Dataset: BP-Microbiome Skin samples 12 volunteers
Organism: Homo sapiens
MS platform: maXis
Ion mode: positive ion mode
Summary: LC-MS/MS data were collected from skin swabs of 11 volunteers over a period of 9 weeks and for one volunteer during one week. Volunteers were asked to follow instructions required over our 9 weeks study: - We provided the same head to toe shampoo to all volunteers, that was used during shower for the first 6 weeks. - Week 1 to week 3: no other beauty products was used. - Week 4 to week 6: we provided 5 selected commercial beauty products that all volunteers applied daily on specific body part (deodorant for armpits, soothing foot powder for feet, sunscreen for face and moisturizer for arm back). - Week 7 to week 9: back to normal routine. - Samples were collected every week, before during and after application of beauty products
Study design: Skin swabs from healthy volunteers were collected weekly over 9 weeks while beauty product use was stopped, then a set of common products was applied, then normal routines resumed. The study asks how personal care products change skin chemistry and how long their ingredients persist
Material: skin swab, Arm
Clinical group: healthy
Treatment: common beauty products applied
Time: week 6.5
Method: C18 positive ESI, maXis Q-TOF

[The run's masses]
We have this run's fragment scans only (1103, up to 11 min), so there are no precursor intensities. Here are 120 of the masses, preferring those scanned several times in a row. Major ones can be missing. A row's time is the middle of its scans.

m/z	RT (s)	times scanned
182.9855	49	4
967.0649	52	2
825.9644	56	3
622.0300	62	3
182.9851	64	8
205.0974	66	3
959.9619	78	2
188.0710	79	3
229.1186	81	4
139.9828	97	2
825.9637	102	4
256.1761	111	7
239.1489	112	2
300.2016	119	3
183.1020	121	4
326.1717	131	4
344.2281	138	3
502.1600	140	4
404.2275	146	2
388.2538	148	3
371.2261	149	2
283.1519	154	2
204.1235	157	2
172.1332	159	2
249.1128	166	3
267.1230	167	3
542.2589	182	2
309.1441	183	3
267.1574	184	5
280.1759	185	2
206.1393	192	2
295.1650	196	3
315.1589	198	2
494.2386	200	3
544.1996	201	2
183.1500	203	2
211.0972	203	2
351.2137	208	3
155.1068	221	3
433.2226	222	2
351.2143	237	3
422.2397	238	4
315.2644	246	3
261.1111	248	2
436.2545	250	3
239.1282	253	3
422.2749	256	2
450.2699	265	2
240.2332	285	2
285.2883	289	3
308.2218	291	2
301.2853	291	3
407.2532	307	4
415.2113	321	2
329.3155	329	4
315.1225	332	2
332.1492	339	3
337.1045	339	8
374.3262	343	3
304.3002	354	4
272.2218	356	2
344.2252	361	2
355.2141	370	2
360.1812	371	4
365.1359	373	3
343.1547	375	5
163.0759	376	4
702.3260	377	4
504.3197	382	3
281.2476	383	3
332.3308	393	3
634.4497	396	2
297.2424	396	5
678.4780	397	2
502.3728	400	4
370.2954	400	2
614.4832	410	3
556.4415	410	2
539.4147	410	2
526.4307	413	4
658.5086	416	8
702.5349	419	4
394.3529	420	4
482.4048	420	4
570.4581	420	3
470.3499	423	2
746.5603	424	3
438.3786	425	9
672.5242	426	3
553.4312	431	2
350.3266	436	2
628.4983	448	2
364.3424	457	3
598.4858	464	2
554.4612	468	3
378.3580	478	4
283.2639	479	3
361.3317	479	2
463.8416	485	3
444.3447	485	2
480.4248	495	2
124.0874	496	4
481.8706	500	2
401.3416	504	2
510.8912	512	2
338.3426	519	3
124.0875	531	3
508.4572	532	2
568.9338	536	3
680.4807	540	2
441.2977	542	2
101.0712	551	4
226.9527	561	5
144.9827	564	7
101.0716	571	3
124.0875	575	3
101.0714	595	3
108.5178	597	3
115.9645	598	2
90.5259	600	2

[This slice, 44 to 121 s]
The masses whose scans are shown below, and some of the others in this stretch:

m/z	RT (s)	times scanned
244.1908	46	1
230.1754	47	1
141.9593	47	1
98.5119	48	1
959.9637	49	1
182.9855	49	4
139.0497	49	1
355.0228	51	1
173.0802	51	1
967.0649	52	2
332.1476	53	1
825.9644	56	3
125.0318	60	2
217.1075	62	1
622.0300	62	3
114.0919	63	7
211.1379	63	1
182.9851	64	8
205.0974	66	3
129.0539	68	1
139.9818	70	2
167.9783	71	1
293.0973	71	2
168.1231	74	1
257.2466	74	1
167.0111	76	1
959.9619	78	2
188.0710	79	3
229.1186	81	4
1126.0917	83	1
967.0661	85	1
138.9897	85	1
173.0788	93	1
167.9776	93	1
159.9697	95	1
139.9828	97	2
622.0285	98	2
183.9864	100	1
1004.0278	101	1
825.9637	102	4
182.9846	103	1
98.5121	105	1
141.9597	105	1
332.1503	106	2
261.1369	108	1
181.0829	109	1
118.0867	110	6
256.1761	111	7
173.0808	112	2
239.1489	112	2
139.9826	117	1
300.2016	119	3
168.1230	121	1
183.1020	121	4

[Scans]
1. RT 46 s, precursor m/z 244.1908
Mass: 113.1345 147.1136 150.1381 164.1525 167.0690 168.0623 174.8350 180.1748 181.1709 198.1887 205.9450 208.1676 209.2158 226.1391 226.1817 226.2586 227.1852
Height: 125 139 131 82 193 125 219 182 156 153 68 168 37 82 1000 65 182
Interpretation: The ion is C13H26NO3+.

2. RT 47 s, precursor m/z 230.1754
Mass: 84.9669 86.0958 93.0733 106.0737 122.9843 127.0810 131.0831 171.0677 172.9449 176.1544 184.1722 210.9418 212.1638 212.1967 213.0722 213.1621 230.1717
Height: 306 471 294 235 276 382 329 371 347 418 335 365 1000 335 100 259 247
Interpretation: Likely formula C12H23NO3 ([M+H]+, ion C12H24NO3+). Much of the strong signal is not assigned to this ion.

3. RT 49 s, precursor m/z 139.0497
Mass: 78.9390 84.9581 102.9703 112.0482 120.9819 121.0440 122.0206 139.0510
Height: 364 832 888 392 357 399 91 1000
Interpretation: Best ion formula, uncertain: C6H7N2O2+. Much of the strong signal is not assigned to this ion.

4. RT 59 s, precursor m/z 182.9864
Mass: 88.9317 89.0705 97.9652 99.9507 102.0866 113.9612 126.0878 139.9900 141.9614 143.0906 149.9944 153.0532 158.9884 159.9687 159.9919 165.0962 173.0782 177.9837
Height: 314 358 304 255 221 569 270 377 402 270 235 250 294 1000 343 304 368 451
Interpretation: Reads as inorganic or metal-containing ion. A better scan would help confirm this. Estimated probability 0.78.

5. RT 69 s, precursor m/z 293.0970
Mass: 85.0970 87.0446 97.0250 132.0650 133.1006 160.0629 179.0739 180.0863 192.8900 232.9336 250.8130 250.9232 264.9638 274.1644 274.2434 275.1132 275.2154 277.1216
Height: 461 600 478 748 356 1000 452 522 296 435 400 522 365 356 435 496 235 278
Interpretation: Small ions: 132.0650 C5H10NO3+, 87.0446 C4H7O2+. No confident formula. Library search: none.

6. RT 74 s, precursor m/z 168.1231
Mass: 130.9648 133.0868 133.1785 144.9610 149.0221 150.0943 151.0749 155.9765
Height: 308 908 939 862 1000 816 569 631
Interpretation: Best ion formula, uncertain: C6H18NO4+. This ion alone may not settle the call. Much of the strong signal is not assigned to this ion.

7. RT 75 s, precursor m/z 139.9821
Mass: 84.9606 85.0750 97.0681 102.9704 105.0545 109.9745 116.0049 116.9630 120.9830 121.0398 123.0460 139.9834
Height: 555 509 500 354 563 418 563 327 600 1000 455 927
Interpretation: Reads as inorganic or metal-containing ion. A better scan would help confirm this. Estimated probability 0.74.

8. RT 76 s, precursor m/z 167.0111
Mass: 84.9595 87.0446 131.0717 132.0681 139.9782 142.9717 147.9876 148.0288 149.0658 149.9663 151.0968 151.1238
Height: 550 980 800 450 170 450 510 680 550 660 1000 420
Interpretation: Losses from the precursor: HPO3 to 87.0446. Small ions: 87.0446 C4H7O2+. No confident formula. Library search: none.

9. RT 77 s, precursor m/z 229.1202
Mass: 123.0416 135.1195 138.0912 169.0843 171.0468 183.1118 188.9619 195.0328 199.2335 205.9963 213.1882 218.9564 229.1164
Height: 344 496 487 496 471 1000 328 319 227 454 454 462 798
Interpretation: Best ion formula, uncertain: C10H17N2O4+. A better scan would help confirm this. Much of the strong signal is not assigned to this ion.

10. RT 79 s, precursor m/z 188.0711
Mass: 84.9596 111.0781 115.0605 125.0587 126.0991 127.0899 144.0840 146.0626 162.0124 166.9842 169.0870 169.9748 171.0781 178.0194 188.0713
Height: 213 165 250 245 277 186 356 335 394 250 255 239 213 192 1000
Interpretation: The ion is C11H10NO2+. A better scan would help confirm this. Much of the strong signal is not assigned to this ion.

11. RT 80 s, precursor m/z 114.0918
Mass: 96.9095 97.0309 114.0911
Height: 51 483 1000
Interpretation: Best ion formula, uncertain: C6H12NO+. A better scan would help confirm this.

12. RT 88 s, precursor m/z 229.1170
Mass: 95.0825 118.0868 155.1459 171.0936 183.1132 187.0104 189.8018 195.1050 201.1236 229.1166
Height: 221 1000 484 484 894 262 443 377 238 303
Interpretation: The ion is C10H17N2O4+. A better scan would help confirm this.

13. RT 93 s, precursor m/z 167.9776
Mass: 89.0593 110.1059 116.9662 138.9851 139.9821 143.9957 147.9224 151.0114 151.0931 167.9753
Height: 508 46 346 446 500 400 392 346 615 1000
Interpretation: Losses from the precursor: CO to 139.9821. No confident formula. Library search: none.

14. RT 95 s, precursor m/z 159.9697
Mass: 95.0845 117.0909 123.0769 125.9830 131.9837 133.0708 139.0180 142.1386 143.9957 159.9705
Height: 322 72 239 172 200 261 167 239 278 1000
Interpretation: Best ion formula, uncertain: C4H2NO4S+. A better scan would help confirm this. Much of the strong signal is not assigned to this ion.

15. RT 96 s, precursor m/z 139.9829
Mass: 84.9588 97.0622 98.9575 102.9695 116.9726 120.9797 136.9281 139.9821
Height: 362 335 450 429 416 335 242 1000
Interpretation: Reads as inorganic or metal-containing ion. A better scan would help confirm this. Estimated probability 0.68.

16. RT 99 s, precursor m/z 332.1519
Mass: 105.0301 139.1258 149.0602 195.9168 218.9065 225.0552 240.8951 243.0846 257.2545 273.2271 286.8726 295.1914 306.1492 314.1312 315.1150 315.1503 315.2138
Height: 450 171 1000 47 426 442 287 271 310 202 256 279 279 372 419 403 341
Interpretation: Best ion formula, uncertain: C18H22NO5+. A better scan would help confirm this. Much of the strong signal is not assigned to this ion.

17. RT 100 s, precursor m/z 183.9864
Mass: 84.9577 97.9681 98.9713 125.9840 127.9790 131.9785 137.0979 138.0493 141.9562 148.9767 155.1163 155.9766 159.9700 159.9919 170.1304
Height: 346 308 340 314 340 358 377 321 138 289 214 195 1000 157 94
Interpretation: Reads as inorganic or metal-containing ion. A better scan would help confirm this. Estimated probability 0.77.

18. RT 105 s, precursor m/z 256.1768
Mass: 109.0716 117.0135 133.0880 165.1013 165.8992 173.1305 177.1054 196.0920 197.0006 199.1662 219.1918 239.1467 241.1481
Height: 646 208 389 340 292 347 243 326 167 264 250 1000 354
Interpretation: The ion is C10H26NO6+. A better scan would help confirm this. Much of the strong signal is not assigned to this ion.

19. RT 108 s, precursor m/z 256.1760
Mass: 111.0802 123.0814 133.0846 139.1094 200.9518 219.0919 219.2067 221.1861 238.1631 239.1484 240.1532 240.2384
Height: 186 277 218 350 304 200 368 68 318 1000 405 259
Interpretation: The ion is C10H26NO6+. A better scan would help confirm this. Estimated probability 0.97.
Peak assignments:
- 111.0802 C7H11O+
- 123.0814 C8H11O+
- 133.0846 C6H13O3+
- 238.1631 C10H24NO5+
- 239.1484 C10H23O6+

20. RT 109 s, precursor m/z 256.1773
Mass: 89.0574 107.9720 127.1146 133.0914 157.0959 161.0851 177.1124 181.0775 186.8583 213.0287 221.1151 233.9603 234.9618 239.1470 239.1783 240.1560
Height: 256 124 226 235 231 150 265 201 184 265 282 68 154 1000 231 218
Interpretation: The ion is C10H26NO6+. A better scan would help confirm this.

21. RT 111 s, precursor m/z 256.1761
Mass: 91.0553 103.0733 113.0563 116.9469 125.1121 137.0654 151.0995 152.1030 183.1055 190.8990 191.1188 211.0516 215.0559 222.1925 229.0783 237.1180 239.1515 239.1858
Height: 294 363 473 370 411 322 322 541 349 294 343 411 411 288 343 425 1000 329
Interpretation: The ion is C10H26NO6+. A better scan would help confirm this. Much of the strong signal is not assigned to this ion.

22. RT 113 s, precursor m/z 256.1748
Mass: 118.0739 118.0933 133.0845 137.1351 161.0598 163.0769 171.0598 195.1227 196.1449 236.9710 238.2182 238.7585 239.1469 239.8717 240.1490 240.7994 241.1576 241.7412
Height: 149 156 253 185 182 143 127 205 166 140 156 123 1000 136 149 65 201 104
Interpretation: The ion is C10H26NO6+. A better scan would help confirm this. Much of the strong signal is not assigned to this ion.

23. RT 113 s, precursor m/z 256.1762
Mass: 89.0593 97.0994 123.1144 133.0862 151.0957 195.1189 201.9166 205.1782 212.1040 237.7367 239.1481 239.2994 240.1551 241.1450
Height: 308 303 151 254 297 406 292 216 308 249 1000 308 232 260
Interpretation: The ion is C10H26NO6+. A better scan would help confirm this.

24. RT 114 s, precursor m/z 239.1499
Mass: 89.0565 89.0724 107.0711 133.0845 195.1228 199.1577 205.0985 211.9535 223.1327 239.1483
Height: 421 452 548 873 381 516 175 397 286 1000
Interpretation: Tentatively pentaethylene glycol, OCCOCCOCCOCCOCCO (C10H22O6, [M+H]+).

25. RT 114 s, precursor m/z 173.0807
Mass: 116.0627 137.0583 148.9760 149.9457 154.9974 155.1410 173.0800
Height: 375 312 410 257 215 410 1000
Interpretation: Best ion formula, uncertain: C8H13O4+. This ion alone may not settle the call.

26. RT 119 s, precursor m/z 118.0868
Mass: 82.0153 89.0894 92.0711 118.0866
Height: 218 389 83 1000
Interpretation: The ion is C5H12NO2+.

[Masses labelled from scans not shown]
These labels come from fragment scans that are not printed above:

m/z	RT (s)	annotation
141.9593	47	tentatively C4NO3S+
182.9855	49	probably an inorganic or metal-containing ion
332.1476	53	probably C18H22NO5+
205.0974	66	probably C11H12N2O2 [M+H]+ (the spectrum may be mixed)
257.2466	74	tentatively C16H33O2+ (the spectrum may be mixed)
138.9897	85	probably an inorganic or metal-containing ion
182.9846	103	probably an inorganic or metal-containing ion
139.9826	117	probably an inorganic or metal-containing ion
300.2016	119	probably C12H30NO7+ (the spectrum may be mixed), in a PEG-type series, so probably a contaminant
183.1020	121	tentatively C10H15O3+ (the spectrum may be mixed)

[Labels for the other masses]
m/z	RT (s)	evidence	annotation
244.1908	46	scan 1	probably C13H26NO3+
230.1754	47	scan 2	probably C12H23NO3 [M+H]+ (the spectrum may be mixed)
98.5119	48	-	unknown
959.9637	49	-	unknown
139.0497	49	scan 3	tentatively C6H7N2O2+ (the spectrum may be mixed)
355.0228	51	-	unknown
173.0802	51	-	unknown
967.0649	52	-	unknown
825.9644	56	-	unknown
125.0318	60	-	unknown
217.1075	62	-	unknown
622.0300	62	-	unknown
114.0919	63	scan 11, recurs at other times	tentatively C6H12NO+ (perhaps background, or a peak's tail)
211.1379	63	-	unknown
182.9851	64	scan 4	probably an inorganic or metal-containing ion
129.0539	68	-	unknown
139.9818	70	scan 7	probably an inorganic or metal-containing ion
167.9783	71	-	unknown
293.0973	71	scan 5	unknown
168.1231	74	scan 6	tentatively C6H18NO4+ (the spectrum may be mixed)
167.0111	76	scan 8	unknown
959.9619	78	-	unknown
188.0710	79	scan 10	probably C11H10NO2+ (the spectrum may be mixed)
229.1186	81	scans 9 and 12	tentatively C10H17N2O4+ (the spectrum may be mixed)
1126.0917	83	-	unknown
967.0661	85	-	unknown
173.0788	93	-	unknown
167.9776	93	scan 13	unknown
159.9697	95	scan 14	tentatively C4H2NO4S+ (the spectrum may be mixed)
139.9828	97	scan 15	probably an inorganic or metal-containing ion
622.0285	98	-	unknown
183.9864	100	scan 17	probably an inorganic or metal-containing ion
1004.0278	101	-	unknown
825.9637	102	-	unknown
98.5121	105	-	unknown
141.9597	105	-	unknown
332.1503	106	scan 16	tentatively C18H22NO5+ (the spectrum may be mixed)
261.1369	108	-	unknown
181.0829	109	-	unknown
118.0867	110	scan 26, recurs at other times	probably C5H12NO2+ (perhaps background, or a peak's tail)
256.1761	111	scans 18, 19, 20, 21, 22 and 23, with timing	probably [M+NH4]+ of the molecule that gives 239.1489 (tentatively pentaethylene glycol), usually a lab contaminant
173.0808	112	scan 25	tentatively C8H13O4+
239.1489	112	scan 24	tentatively pentaethylene glycol, C10H22O6 [M+H]+, usually a lab contaminant
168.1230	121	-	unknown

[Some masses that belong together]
- At 112 s, 2 masses probably come from one molecule, tentatively pentaethylene glycol (C10H22O6), usually a lab contaminant: 239.1489 [M+H]+ and 256.1761 [M+NH4]+.